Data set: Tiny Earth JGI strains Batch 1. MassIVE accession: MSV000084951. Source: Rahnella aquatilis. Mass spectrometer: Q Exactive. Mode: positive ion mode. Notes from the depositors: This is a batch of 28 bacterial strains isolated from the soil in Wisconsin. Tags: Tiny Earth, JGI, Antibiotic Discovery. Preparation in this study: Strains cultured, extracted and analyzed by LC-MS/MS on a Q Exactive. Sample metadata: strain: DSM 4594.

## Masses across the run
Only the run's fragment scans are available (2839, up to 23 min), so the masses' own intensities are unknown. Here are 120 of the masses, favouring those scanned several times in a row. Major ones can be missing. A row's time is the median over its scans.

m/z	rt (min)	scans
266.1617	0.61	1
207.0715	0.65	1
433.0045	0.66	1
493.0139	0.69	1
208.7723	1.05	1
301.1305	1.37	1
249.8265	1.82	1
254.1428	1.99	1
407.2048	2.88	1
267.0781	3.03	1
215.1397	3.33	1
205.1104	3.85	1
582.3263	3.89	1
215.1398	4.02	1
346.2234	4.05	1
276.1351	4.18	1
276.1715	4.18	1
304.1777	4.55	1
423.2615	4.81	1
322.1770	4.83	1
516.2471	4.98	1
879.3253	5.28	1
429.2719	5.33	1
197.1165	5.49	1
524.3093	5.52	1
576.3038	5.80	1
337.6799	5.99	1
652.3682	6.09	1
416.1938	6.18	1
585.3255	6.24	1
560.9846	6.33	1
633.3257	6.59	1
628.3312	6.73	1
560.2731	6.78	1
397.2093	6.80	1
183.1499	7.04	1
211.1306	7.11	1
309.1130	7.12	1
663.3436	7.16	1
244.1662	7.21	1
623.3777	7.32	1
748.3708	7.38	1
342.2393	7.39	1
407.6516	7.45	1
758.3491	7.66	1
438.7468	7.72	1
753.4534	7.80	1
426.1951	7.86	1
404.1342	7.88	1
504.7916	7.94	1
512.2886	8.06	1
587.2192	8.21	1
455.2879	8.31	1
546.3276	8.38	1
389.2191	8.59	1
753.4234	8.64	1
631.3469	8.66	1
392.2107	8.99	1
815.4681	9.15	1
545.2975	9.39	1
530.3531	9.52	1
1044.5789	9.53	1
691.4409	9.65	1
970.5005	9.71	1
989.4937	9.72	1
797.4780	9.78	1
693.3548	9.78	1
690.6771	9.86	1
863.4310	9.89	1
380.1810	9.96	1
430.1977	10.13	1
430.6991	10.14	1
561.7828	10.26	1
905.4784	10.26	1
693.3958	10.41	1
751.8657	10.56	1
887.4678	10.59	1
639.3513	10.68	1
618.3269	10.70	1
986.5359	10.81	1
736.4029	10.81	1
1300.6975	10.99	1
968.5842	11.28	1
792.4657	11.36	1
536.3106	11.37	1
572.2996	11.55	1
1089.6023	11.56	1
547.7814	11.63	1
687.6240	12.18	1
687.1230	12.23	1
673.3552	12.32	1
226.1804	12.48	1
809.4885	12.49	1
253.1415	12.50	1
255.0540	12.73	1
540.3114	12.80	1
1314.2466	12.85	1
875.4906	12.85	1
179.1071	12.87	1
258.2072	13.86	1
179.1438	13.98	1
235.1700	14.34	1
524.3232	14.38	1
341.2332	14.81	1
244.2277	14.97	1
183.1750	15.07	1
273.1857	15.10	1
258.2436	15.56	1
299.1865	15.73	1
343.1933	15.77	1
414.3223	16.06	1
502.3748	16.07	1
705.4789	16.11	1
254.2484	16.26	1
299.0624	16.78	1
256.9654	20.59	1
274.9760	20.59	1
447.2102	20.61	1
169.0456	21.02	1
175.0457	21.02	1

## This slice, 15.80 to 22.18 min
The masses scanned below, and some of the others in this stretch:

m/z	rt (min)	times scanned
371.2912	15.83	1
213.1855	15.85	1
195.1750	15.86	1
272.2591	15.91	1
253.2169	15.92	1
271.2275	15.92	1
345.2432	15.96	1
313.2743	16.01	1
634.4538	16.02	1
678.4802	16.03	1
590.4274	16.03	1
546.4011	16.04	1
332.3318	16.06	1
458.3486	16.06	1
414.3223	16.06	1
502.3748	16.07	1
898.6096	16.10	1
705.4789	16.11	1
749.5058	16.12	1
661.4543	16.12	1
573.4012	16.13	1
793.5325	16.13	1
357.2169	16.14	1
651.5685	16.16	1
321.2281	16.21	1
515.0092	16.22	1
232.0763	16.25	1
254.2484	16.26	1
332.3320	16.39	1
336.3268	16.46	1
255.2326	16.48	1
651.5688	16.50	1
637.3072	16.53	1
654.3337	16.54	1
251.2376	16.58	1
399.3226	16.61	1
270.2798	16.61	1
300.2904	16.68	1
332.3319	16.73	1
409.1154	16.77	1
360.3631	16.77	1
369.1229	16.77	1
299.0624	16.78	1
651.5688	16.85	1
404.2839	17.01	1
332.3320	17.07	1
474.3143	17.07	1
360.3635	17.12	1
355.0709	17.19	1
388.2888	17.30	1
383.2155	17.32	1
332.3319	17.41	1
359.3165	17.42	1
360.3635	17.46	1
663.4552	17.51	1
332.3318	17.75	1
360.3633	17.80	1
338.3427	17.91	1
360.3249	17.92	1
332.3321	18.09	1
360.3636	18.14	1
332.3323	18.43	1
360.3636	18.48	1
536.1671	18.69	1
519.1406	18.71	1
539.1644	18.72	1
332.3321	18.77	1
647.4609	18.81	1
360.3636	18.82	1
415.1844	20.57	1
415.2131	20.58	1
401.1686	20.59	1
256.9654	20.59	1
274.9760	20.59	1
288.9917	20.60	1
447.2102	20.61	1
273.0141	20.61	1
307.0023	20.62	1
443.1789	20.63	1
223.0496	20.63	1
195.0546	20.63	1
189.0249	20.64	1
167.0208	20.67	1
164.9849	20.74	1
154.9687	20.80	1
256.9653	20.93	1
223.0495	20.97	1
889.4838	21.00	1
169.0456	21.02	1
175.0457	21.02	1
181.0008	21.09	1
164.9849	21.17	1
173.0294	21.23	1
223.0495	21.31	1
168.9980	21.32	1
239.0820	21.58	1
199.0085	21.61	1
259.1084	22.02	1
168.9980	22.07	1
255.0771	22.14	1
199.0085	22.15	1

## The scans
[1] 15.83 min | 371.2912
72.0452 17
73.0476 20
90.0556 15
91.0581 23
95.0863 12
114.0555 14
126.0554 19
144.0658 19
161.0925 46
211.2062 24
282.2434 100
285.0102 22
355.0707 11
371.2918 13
Ion C20H39N2O4+, likely [M+H]+ of C20H38N2O4; structure open. Likely class: Carboxylic acids and derivatives.
Ranked candidates for C20H38N2O4 [M+H]+:
CCCCCCCCCCCCCC(=O)NCCC(=O)NCCC(=O)O (in silico): 19%
other: 81%
Fragment ions:
72.0452: C3H6NO+
90.0556: C3H8NO2+
95.0863: C7H11+
114.0555: C5H8NO2+
126.0554: C6H8NO2+
144.0658: C6H10NO3+
161.0925: C6H13N2O3+
211.2062: C14H27O+
282.2434: C17H32NO2+ loss of C3H7NO2
371.2918: C20H39N2O4+ precursor

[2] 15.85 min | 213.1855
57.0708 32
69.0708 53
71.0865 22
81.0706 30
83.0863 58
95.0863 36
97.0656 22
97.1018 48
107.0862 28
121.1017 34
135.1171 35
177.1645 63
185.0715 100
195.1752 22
Ion formula C13H25O2+; adduct and structure open.
Fragment ions:
57.0708: C4H9+
69.0708: C5H9+
71.0865: C5H11+
81.0706: C6H9+
83.0863: C6H11+
95.0863: C7H11+
97.0656: C6H9O+
97.1018: C7H13+
107.0862: C8H11+
135.1171: C10H15+
177.1645: C13H21+ loss of 2 H2O
195.1752: C13H23O+ loss of H2O

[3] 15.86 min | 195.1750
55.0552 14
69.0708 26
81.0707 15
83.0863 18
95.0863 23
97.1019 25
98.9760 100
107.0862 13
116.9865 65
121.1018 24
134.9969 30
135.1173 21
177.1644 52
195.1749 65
Ion C13H23O+, likely [M+H]+ of C13H22O; structure open.
Fragment ions:
55.0552: C4H7+
69.0708: C5H9+
81.0707: C6H9+
83.0863: C6H11+
95.0863: C7H11+
97.1019: C7H13+ loss of C6H10O
107.0862: C8H11+ loss of C5H12O
121.1018: C9H13+ loss of C4H10O
135.1173: C10H15+ loss of C3H8O
177.1644: C13H21+ loss of H2O
195.1749: C13H23O+ precursor

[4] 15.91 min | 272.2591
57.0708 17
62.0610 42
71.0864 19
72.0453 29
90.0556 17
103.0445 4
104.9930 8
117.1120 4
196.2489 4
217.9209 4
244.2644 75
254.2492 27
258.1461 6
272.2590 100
Lipid: NAE 14:0 (C16H33NO2, [M+H]+).
Fragment ions:
57.0708: C4H9+
62.0610: C2H8NO+
71.0864: C5H11+
72.0453: C3H6NO+
90.0556: C3H8NO2+
244.2644: C15H34NO+ loss of CO
254.2492: C16H32NO+ loss of H2O
272.2590: C16H34NO2+ precursor

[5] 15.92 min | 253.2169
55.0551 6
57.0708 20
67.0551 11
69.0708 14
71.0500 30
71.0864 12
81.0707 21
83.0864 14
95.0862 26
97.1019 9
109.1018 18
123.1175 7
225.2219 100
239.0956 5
Ion formula C16H29O2+; adduct and structure open.
Fragment ions:
55.0551: C4H7+
57.0708: C4H9+
67.0551: C5H7+
69.0708: C5H9+
71.0500: C4H7O+
71.0864: C5H11+
81.0707: C6H9+
83.0864: C6H11+
95.0862: C7H11+
97.1019: C7H13+
109.1018: C8H13+
123.1175: C9H15+
225.2219: C15H29O+ loss of CO

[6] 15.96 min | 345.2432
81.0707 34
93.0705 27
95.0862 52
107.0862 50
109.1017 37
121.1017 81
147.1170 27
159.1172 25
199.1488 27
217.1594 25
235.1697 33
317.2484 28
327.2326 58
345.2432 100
Ion formula C22H33O3+; adduct and structure open.
Fragment ions:
81.0707: C6H9+
93.0705: C7H9+
95.0862: C7H11+
107.0862: C8H11+
109.1017: C8H13+
121.1017: C9H13+
147.1170: C11H15+
159.1172: C12H15+
199.1488: C15H19+
217.1594: C15H21O+
235.1697: C15H23O2+
317.2484: C21H33O2+ loss of CO
327.2326: C22H31O2+ loss of H2O
345.2432: C22H33O3+ precursor

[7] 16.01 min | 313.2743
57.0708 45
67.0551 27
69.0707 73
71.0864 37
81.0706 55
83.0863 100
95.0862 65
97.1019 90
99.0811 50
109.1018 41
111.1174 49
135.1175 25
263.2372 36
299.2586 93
Ion formula C19H37O3+; adduct and structure open. Likely class: Fatty Acyls.
Fragment ions:
57.0708: C4H9+
67.0551: C5H7+
69.0707: C5H9+
71.0864: C5H11+
81.0706: C6H9+
83.0863: C6H11+
95.0862: C7H11+
97.1019: C7H13+
99.0811: C6H11O+
109.1018: C8H13+
111.1174: C8H15+
135.1175: C10H15+
263.2372: C18H31O+
299.2586: C18H35O3+ loss of CH2

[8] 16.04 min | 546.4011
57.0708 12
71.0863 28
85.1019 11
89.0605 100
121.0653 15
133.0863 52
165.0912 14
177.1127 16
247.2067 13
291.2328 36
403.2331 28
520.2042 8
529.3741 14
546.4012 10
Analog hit: Nonoxynol-9 | CCCCCCCCCc1ccc(OCCOCCOCCOCCOCCOCCOCCOCCOCCO)cc1 | [M+NH4]+ | delta -88.0524 | -C4H8O2. Likely C29H52O8, observed as [M+NH4]+. Treat the relationship as a lead only.
Fragment ions:
57.0708: C4H9+
71.0863: C5H11+
85.1019: C6H13+
121.0653: C8H9O+
165.0912: C10H13O2+
247.2067: C17H27O+
291.2328: C19H31O2+
403.2331: C20H35O8+
529.3741: C29H53O8+ loss of NH3
546.4012: C29H56NO8+ precursor

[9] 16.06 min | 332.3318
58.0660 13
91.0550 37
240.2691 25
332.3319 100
Benzyl-dimethyl-tetradecylammonium, CCCCCCCCCCCCCC[N+](C)(C)Cc1ccccc1 or a close isomer (C23H42N, [M]+).
Fragment ions:
58.0660: C3H8N+
91.0550: C7H7+
240.2691: C16H34N+ loss of C7H8
332.3319: C23H42N+ precursor

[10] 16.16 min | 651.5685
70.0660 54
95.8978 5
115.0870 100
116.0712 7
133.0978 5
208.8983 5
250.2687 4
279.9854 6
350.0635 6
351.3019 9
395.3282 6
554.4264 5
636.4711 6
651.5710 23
Tentatively CCCCCCCCC=CCCCCCCCCCCCC(=O)OC(CCCCC)CCCCCC(=O)NC(CCCN)C(=O)O or a related isomer (C39H74N2O5, [M+H]+). Likely class: Carboxylic acids and derivatives.
Fragment ions:
70.0660: C4H8N+
115.0870: C5H11N2O+
116.0712: C5H10NO2+
133.0978: C5H13N2O2+
351.3019: C21H39N2O2+
395.3282: C23H43N2O3+
651.5710: C39H75N2O5+ precursor

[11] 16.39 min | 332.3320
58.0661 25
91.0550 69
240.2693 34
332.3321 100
Benzyl-dimethyl-tetradecylammonium, CCCCCCCCCCCCCC[N+](C)(C)Cc1ccccc1 or a close isomer (C23H42N, [M]+). Likely class: Benzene and substituted derivatives.
Fragment ions:
58.0661: C3H8N+
91.0550: C7H7+
240.2693: C16H34N+ loss of C7H8
332.3321: C23H42N+ precursor

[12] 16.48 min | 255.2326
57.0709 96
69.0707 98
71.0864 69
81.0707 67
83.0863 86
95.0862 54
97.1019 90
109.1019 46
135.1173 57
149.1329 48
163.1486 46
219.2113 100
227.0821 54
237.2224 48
Ion formula C16H31O2+; adduct and structure open. Likely class: Fatty Acyls.
Fragment ions:
57.0709: C4H9+
69.0707: C5H9+
71.0864: C5H11+
81.0707: C6H9+
83.0863: C6H11+
95.0862: C7H11+
97.1019: C7H13+
109.1019: C8H13+
135.1173: C10H15+
219.2113: C16H27+ loss of 2 H2O
237.2224: C16H29O+ loss of H2O

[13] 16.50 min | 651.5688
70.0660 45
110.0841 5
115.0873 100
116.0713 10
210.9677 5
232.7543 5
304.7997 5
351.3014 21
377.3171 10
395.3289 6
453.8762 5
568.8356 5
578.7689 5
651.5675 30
Ion C39H75N2O5+, likely [M+H]+ of C39H74N2O5; structure open. Likely class: Carboxylic acids and derivatives.
Ranked candidates for C39H74N2O5 [M+H]+:
CCCCCCCCC=CCCCCCCCC(=O)OC(CCCCCCCCCCCCC)CC(=O)NC(CCCN)C(=O)O (in silico): 12%
CCCCCCCCC=CCCCCCCCC(=O)OC(CCCCCCCC)CCCCCCC(=O)NC(CCCN)C(=O)O: 8%
CCCCCCC=CCCCCCCCC(=O)OC(CCCCCCCCC)CCCCCCCC(=O)NC(CCCN)C(=O)O: 5%
other: 75%
Fragment ions:
70.0660: C4H8N+
115.0873: C5H11N2O+
116.0713: C5H10NO2+
351.3014: C21H39N2O2+
377.3171: C23H41N2O2+
395.3289: C23H43N2O3+
651.5675: C39H75N2O5+ precursor

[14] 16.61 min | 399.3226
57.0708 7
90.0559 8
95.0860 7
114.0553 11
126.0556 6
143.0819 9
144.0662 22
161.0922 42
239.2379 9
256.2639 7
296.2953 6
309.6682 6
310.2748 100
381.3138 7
Ion C22H43N2O4+, likely [M+H]+ of C22H42N2O4; structure open.
Ranked candidates for C22H42N2O4 [M+H]+:
2-[3-(hexadecanoylamino)propanoylamino]propanoic acid, CCCCCCCCCCCCCCCC(=O)NCCC(=O)NC(C)C(=O)O: 34%
CCCCCCCCCCCCCCCC(=O)NC(C)C(=O)NC(C)C(=O)O (in silico): 5%
other: 61%
Fragment ions:
57.0708: C4H9+
90.0559: C3H8NO2+
95.0860: C7H11+
114.0553: C5H8NO2+
126.0556: C6H8NO2+
143.0819: C6H11N2O2+
144.0662: C6H10NO3+
161.0922: C6H13N2O3+
239.2379: C16H31O+
256.2639: C16H34NO+
296.2953: C19H38NO+
310.2748: C19H36NO2+ loss of C3H7NO2

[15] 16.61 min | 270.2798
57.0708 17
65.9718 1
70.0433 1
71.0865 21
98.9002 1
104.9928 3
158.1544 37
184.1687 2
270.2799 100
Ion C17H36NO+, likely [M+H]+ of C17H35NO; structure open.
Ranked candidates for C17H35NO [M+H]+:
N,N-bis(2-ethylhexyl)formamide, CCCCC(CC)CN(C=O)CC(CC)CCCC: 28%
N,N-dioctylformamide, CCCCCCCCN(C=O)CCCCCCCC: 6%
N-octylnonanamide, CCCCCCCCNC(=O)CCCCCCCC: 4%
other: 62%
Fragment ions:
57.0708: C4H9+
71.0865: C5H11+
158.1544: C9H20NO+
270.2799: C17H36NO+ precursor

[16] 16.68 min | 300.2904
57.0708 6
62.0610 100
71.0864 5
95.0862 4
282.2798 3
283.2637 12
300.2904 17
C18H37NO2, seen as [M+H]+. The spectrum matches Palmitoylethanolamide, C(CCCCCCCC)CCCCCCC(=O)NCCO (MSI level 2). The spectrum does not place double bonds or branches. (Carboximidic acids and derivatives).
Fragment ions:
57.0708: C4H9+
62.0610: C2H8NO+
71.0864: C5H11+
95.0862: C7H11+
282.2798: C18H36NO+ loss of H2O
283.2637: C18H35O2+ loss of NH3
300.2904: C18H38NO2+ precursor

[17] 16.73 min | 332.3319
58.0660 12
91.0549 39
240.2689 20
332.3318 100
Benzyl-dimethyl-tetradecylammonium, CCCCCCCCCCCCCC[N+](C)(C)Cc1ccccc1 or a close isomer (C23H42N, [M]+). Likely class: Benzene and substituted derivatives.
Fragment ions:
58.0660: C3H8N+
91.0549: C7H7+
240.2689: C16H34N+ loss of C7H8
332.3318: C23H42N+ precursor

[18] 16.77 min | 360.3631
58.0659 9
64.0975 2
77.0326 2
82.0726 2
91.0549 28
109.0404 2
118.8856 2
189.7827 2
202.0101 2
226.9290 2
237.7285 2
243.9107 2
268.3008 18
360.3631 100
Fragments with one fitting formula: 109.0404 C5H5N2O+, 91.0549 C7H7+. Often a marker: 91.0549 (benzyl or tropylium); isomers are possible. Formula: undetermined. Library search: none.

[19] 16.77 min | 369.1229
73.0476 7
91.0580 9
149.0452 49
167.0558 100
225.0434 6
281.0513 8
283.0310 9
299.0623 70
Likely siloxane background ion.

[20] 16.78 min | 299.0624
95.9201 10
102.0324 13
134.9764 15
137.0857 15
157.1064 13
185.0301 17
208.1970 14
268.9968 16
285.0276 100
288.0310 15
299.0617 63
Best ion formula, uncertain: C12H16N2O3PS+.

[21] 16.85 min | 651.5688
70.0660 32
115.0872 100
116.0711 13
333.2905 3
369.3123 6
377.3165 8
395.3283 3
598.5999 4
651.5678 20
Ion C39H75N2O5+, likely [M+H]+ of C39H74N2O5; structure open. Likely class: Carboxylic acids and derivatives.
Ranked candidates for C39H74N2O5 [M+H]+:
CCCCCCCCC=CCCCCCCCC(=O)OC(CCCCCCCCCCCCC)CC(=O)NC(CCCN)C(=O)O (in silico): 12%
CCCCCCCCC=CCCCCCCCC(=O)OC(CCCCCCCC)CCCCCCC(=O)NC(CCCN)C(=O)O: 8%
CCCCCCC=CCCCCCCCC(=O)OC(CCCCCCCCC)CCCCCCCC(=O)NC(CCCN)C(=O)O: 5%
other: 75%
Fragment ions:
70.0660: C4H8N+
115.0872: C5H11N2O+
116.0711: C5H10NO2+
369.3123: C21H41N2O3+
651.5678: C39H75N2O5+ precursor

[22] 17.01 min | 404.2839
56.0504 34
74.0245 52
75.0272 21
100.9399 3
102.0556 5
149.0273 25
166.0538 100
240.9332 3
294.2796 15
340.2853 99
Ion C21H42NO4S+, likely [M+H]+ of C21H41NO4S; structure open.
Ranked candidates for C21H41NO4S [M+H]+:
2-(hexadecanoylamino)-4-methylsulfinylbutanoic acid, CCCCCCCCCCCCCCCC(=O)NC(CCS(C)=O)C(=O)O (in silico): 16%
other: 84%
Fragment ions:
56.0504: C3H6N+
74.0245: C2H4NO2+
102.0556: C4H8NO2+
149.0273: C5H9O3S+
166.0538: C5H12NO3S+
294.2796: C19H36NO+
340.2853: C20H38NO3+ loss of CH4OS

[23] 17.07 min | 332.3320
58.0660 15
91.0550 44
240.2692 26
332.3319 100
Benzyl-dimethyl-tetradecylammonium, CCCCCCCCCCCCCC[N+](C)(C)Cc1ccccc1 or a close isomer (C23H42N, [M]+). Likely class: Benzene and substituted derivatives.
Fragment ions:
58.0660: C3H8N+
91.0550: C7H7+
240.2692: C16H34N+ loss of C7H8
332.3319: C23H42N+ precursor

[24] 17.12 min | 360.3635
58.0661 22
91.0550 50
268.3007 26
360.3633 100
Cetalkonium, CCCCCCCCCCCCCCCC[N+](C)(C)Cc1ccccc1 or a close isomer (C25H46N, [M]+).
Fragment ions:
58.0661: C3H8N+
91.0550: C7H7+
268.3007: C18H38N+ loss of C7H8
360.3633: C25H46N+ precursor

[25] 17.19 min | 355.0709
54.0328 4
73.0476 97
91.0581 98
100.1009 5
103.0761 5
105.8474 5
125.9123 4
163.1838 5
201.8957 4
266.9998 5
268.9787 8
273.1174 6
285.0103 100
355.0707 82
Likely siloxane background ion.

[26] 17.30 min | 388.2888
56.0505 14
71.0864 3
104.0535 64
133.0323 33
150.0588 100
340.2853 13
Neutral formula C21H41NO3S ([M+H]+); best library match Met-C16:0, SMILES CCCCCCCCCCCCCCCC(=O)NC(CCSC)C(=O)O. Branching and double-bond position are not determined by this spectrum.
Fragment ions:
56.0505: C3H6N+
71.0864: C5H11+
104.0535: C4H10NS+
133.0323: C5H9O2S+
150.0588: C5H12NO2S+
340.2853: C20H38NO3+ loss of CH4S

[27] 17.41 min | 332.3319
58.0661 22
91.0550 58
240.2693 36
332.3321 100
Benzyl-dimethyl-tetradecylammonium, CCCCCCCCCCCCCC[N+](C)(C)Cc1ccccc1 or a close isomer (C23H42N, [M]+). Likely class: Benzene and substituted derivatives.
Fragment ions:
58.0661: C3H8N+
91.0550: C7H7+
240.2693: C16H34N+ loss of C7H8
332.3321: C23H42N+ precursor

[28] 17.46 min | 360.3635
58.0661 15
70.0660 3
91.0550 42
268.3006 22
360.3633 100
Cetalkonium, CCCCCCCCCCCCCCCC[N+](C)(C)Cc1ccccc1 or a close isomer (C25H46N, [M]+).
Fragment ions:
58.0661: C3H8N+
70.0660: C4H8N+
91.0550: C7H7+
268.3006: C18H38N+ loss of C7H8
360.3633: C25H46N+ precursor

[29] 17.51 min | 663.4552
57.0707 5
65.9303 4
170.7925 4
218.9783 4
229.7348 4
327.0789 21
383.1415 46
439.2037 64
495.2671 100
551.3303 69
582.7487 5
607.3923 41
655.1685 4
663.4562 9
[M+H]+ of C42H63O4P. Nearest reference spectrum Tris(2,4-di-tert-butylphenyl)phosphate, CC(C)(C)c1ccc(OP(=O)(Oc2ccc(C(C)(C)C)cc2C(C)(C)C)Oc2ccc(C(C)(C)C)cc2C(C)(C)C)c(C(C)(C)C)c1; the fit is partial, so an isomer is as likely. Class: Organic acids and derivatives / Organic phosphoric acids and derivatives.
Fragment ions:
383.1415: C22H24O4P+
439.2037: C26H32O4P+
495.2671: C30H40O4P+
551.3303: C34H48O4P+
607.3923: C38H56O4P+ loss of C4H8
663.4562: C42H64O4P+ precursor

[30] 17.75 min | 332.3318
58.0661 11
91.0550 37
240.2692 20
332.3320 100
Benzyl-dimethyl-tetradecylammonium, CCCCCCCCCCCCCC[N+](C)(C)Cc1ccccc1 or a close isomer (C23H42N, [M]+).
Fragment ions:
58.0661: C3H8N+
91.0550: C7H7+
240.2692: C16H34N+ loss of C7H8
332.3320: C23H42N+ precursor

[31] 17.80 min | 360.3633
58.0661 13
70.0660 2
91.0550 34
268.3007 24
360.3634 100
Cetalkonium, CCCCCCCCCCCCCCCC[N+](C)(C)Cc1ccccc1 or a close isomer (C25H46N, [M]+). Likely class: Benzene and substituted derivatives.
Fragment ions:
58.0661: C3H8N+
70.0660: C4H8N+
91.0550: C7H7+
268.3007: C18H38N+ loss of C7H8
360.3634: C25H46N+ precursor

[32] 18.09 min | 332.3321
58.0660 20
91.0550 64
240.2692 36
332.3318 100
Benzyl-dimethyl-tetradecylammonium, CCCCCCCCCCCCCC[N+](C)(C)Cc1ccccc1 or a close isomer (C23H42N, [M]+). Likely class: Benzene and substituted derivatives.
Fragment ions:
58.0660: C3H8N+
91.0550: C7H7+
240.2692: C16H34N+ loss of C7H8
332.3318: C23H42N+ precursor

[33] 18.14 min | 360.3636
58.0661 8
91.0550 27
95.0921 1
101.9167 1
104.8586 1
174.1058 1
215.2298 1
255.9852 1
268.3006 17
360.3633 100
Cetalkonium, CCCCCCCCCCCCCCCC[N+](C)(C)Cc1ccccc1 or a close isomer (C25H46N, [M]+). Likely class: Benzene and substituted derivatives.
Fragment ions:
58.0661: C3H8N+
91.0550: C7H7+
268.3006: C18H38N+ loss of C7H8
360.3633: C25H46N+ precursor

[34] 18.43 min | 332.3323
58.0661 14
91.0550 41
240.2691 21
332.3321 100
Benzyl-dimethyl-tetradecylammonium, CCCCCCCCCCCCCC[N+](C)(C)Cc1ccccc1 or a close isomer (C23H42N, [M]+).
Fragment ions:
58.0661: C3H8N+
91.0550: C7H7+
240.2691: C16H34N+ loss of C7H8
332.3321: C23H42N+ precursor

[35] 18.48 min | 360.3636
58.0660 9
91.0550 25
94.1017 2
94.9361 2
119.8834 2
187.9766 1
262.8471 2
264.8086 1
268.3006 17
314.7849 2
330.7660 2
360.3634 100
Cetalkonium, CCCCCCCCCCCCCCCC[N+](C)(C)Cc1ccccc1 or a close isomer (C25H46N, [M]+).
Fragment ions:
58.0660: C3H8N+
91.0550: C7H7+
268.3006: C18H38N+ loss of C7H8
360.3634: C25H46N+ precursor

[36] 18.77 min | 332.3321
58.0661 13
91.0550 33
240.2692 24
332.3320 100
Benzyl-dimethyl-tetradecylammonium, CCCCCCCCCCCCCC[N+](C)(C)Cc1ccccc1 or a close isomer (C23H42N, [M]+). Likely class: Benzene and substituted derivatives.
Fragment ions:
58.0661: C3H8N+
91.0550: C7H7+
240.2692: C16H34N+ loss of C7H8
332.3320: C23H42N+ precursor

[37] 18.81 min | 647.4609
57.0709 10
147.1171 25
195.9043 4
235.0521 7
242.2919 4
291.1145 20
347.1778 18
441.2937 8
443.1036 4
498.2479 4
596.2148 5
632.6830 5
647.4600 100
Ion C42H64O3P+, likely [M+H]+ of C42H63O3P; structure open.
Ranked candidates for C42H63O3P [M+H]+:
Irgafos 168, CC(C)(C)c1ccc(OP(Oc2ccc(C(C)(C)C)cc2C(C)(C)C)Oc2ccc(C(C)(C)C)cc2C(C)(C)C)c(C(C)(C)C)c1: 29%
tris(3,5-ditert-butylphenyl) phosphite, CC(C)(C)c1cc(OP(Oc2cc(C(C)(C)C)cc(C(C)(C)C)c2)Oc2cc(C(C)(C)C)cc(C(C)(C)C)c2)cc(C(C)(C)C)c1: 14%
tris(2,3-ditert-butylphenyl) phosphite, CC(C)(C)c1cccc(OP(Oc2cccc(C(C)(C)C)c2C(C)(C)C)Oc2cccc(C(C)(C)C)c2C(C)(C)C)c1C(C)(C)C: 6%
tris(2,5-ditert-butylphenyl) phosphite, CC(C)(C)c1ccc(C(C)(C)C)c(OP(Oc2cc(C(C)(C)C)ccc2C(C)(C)C)Oc2cc(C(C)(C)C)ccc2C(C)(C)C)c1: 5%
tris(2,6-ditert-butylphenyl) phosphite, CC(C)(C)c1cccc(C(C)(C)C)c1OP(Oc1c(C(C)(C)C)cccc1C(C)(C)C)Oc1c(C(C)(C)C)cccc1C(C)(C)C: 4%
other: 42%
Fragment ions:
57.0709: C4H9+
147.1171: C11H15+
235.0521: C12H12O3P+
347.1778: C20H28O3P+
647.4600: C42H64O3P+ precursor

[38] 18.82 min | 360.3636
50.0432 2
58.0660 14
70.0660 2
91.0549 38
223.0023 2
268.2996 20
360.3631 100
Cetalkonium, CCCCCCCCCCCCCCCC[N+](C)(C)Cc1ccccc1 or a close isomer (C25H46N, [M]+). Likely class: Benzene and substituted derivatives.
Fragment ions:
58.0660: C3H8N+
70.0660: C4H8N+
91.0549: C7H7+
360.3631: C25H46N+ precursor

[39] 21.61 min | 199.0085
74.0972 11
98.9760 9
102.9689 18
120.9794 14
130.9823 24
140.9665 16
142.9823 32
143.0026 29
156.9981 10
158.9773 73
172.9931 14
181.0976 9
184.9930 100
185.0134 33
Precursor loses C2H2O to 156.9981. Formula: undetermined. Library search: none.

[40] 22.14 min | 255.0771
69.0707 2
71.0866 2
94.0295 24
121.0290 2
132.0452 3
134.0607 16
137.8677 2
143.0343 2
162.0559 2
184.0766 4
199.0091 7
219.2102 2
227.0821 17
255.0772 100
Ion formula C14H11N2O3+; adduct and structure open.
Fragment ions:
94.0295: C5H4NO+
121.0290: C7H5O2+
132.0452: C8H6NO+
134.0607: C8H8NO+
162.0559: C9H8NO2+ loss of C5H3NO
184.0766: C12H10NO+ loss of C2HNO2
227.0821: C13H11N2O2+ loss of CO
255.0772: C14H11N2O3+ precursor

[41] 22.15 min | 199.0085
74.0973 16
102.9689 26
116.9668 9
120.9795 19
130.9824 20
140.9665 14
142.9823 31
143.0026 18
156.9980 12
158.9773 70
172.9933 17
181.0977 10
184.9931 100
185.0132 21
Precursor loses C2H2O to 156.9980. Formula: undetermined. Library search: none.

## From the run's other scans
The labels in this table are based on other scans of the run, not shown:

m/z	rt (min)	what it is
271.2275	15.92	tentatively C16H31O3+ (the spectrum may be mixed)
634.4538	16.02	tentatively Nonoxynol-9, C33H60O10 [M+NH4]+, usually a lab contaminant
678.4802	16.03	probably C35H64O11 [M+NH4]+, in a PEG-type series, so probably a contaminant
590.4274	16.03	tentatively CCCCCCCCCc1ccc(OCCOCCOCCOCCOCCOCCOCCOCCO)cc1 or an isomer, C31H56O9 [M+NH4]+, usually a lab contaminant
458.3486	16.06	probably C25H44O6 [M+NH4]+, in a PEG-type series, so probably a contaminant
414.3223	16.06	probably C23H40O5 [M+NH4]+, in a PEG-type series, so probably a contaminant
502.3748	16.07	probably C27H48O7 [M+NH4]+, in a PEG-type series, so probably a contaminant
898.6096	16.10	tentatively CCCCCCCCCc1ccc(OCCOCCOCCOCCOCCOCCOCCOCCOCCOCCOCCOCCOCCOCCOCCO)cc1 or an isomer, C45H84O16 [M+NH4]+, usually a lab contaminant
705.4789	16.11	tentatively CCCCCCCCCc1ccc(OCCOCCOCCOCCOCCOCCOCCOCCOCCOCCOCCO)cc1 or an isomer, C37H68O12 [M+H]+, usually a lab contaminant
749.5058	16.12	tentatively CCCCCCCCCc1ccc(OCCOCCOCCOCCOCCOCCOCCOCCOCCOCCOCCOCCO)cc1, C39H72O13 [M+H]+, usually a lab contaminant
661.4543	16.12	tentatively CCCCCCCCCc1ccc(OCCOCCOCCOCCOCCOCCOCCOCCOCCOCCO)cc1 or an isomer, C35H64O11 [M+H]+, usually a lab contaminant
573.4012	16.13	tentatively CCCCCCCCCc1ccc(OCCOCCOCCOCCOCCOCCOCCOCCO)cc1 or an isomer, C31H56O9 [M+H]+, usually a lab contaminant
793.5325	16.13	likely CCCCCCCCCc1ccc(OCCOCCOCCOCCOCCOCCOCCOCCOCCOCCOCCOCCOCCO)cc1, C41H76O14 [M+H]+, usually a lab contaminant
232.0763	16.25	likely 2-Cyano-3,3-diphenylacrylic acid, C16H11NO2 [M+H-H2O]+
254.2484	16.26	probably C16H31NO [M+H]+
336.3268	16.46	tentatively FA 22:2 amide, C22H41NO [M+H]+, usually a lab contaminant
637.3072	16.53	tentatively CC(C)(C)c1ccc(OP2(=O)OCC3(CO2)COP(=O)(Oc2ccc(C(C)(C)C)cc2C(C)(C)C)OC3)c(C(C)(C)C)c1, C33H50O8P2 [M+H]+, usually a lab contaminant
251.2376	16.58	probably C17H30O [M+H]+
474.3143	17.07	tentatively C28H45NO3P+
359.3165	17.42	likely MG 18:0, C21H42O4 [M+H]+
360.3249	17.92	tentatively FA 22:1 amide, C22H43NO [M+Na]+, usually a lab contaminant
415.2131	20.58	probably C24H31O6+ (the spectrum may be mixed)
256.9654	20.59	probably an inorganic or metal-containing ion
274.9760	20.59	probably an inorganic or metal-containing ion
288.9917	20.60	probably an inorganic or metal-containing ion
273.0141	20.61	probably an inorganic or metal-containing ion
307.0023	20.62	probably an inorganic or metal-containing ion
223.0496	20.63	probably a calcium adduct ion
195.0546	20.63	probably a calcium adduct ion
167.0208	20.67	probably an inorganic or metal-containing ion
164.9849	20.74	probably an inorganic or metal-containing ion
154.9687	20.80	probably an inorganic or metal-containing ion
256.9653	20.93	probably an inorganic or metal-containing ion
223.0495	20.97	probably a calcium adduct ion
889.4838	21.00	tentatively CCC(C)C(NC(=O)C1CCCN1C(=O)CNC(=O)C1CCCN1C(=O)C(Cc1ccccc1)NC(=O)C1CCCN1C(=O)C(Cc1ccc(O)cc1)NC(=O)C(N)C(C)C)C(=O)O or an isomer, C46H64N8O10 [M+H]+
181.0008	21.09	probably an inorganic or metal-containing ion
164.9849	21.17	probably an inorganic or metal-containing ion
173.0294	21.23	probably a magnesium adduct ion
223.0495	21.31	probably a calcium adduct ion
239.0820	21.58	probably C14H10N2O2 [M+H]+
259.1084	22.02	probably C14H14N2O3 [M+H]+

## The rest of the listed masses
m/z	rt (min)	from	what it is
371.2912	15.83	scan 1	probably C20H38N2O4 [M+H]+
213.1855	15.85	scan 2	C13H25O2+
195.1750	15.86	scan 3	probably C13H22O [M+H]+
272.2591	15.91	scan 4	NAE 14:0, C16H33NO2 [M+H]+
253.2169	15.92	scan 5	C16H29O2+
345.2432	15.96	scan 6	C22H33O3+
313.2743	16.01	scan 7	C19H37O3+
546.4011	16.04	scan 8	probably C29H52O8 [M+NH4]+, in a PEG-type series, so probably a contaminant
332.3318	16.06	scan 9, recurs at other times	Benzyl-dimethyl-tetradecylammonium or an isomer, C23H42N [M]+, usually a lab contaminant (perhaps background, or a peak's tail)
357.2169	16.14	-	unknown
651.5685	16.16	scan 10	tentatively CCCCCCCCC=CCCCCCCCCCCCC(=O)OC(CCCCC)CCCCCC(=O)NC(CCCN)C(=O)O or an isomer, C39H74N2O5 [M+H]+
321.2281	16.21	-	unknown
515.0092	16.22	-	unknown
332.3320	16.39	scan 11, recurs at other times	Benzyl-dimethyl-tetradecylammonium or an isomer, C23H42N [M]+, usually a lab contaminant (perhaps background, or a peak's tail)
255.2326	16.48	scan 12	C16H31O2+
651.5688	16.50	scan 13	probably C39H74N2O5 [M+H]+
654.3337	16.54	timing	probably [M+NH4]+ of the molecule that gives 637.3072 (C33H50O8P2), usually a lab contaminant
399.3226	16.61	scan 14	probably C22H42N2O4 [M+H]+
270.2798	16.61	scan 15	probably C17H35NO [M+H]+
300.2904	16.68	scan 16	putatively Palmitoylethanolamide or an isomer, C18H37NO2 [M+H]+
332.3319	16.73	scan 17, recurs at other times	Benzyl-dimethyl-tetradecylammonium or an isomer, C23H42N [M]+, usually a lab contaminant (perhaps background, or a peak's tail)
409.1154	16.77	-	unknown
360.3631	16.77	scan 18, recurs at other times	unknown (perhaps background, or a peak's tail)
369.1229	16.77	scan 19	probably a siloxane background ion
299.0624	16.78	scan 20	tentatively C12H16N2O3PS+
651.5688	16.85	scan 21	probably C39H74N2O5 [M+H]+
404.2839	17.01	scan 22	probably C21H41NO4S [M+H]+
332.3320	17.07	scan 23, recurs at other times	Benzyl-dimethyl-tetradecylammonium or an isomer, C23H42N [M]+, usually a lab contaminant (perhaps background, or a peak's tail)
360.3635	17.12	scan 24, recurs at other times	Cetalkonium or an isomer, C25H46N [M]+, usually a lab contaminant (perhaps background, or a peak's tail)
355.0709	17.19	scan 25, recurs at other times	probably a siloxane background ion (perhaps background, or a peak's tail)
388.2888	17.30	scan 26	putatively Met-C16:0 or an isomer, C21H41NO3S [M+H]+
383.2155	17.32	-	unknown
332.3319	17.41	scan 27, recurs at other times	Benzyl-dimethyl-tetradecylammonium or an isomer, C23H42N [M]+, usually a lab contaminant (perhaps background, or a peak's tail)
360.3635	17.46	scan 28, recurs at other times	Cetalkonium or an isomer, C25H46N [M]+, usually a lab contaminant (perhaps background, or a peak's tail)
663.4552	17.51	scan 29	tentatively Tris(2,4-di-tert-butylphenyl)phosphate or an isomer, C42H63O4P [M+H]+, usually a lab contaminant
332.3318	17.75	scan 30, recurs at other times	Benzyl-dimethyl-tetradecylammonium or an isomer, C23H42N [M]+, usually a lab contaminant (perhaps background, or a peak's tail)
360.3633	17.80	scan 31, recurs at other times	Cetalkonium or an isomer, C25H46N [M]+, usually a lab contaminant (perhaps background, or a peak's tail)
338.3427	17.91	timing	probably [M+H]+ of the molecule that gives 360.3249 (tentatively FA 22:1 amide), usually a lab contaminant
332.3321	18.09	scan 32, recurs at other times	Benzyl-dimethyl-tetradecylammonium or an isomer, C23H42N [M]+, usually a lab contaminant (perhaps background, or a peak's tail)
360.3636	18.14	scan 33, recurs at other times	Cetalkonium or an isomer, C25H46N [M]+, usually a lab contaminant (perhaps background, or a peak's tail)
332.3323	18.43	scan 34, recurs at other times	Benzyl-dimethyl-tetradecylammonium or an isomer, C23H42N [M]+, usually a lab contaminant (perhaps background, or a peak's tail)
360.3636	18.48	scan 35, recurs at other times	Cetalkonium or an isomer, C25H46N [M]+, usually a lab contaminant (perhaps background, or a peak's tail)
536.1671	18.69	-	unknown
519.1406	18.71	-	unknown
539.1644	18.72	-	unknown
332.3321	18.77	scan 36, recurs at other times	Benzyl-dimethyl-tetradecylammonium or an isomer, C23H42N [M]+, usually a lab contaminant (perhaps background, or a peak's tail)
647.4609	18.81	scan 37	probably C42H63O3P [M+H]+
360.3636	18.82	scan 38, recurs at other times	Cetalkonium or an isomer, C25H46N [M]+, usually a lab contaminant (perhaps background, or a peak's tail)
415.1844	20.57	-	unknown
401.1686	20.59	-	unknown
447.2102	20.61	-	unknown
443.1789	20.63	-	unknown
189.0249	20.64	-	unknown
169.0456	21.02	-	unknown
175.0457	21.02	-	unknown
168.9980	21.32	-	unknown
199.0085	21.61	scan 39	unknown
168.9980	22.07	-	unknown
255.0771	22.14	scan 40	C14H11N2O3+
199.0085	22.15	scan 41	unknown

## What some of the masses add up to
- At 16.53 min, 2 masses probably come from one molecule, tentatively CC(C)(C)c1ccc(OP2(=O)OCC3(CO2)COP(=O)(Oc2ccc(C(C)(C)C)cc2C(C)(C)C)OC3)c(C(C)(C)C)c1 (C33H50O8P2), usually a lab contaminant: 637.3072 [M+H]+ and 654.3337 [M+NH4]+.
- At 17.92 min, 2 masses probably come from one molecule, tentatively FA 22:1 amide (C22H43NO), usually a lab contaminant: 360.3249 [M+Na]+ and 338.3427 [M+H]+.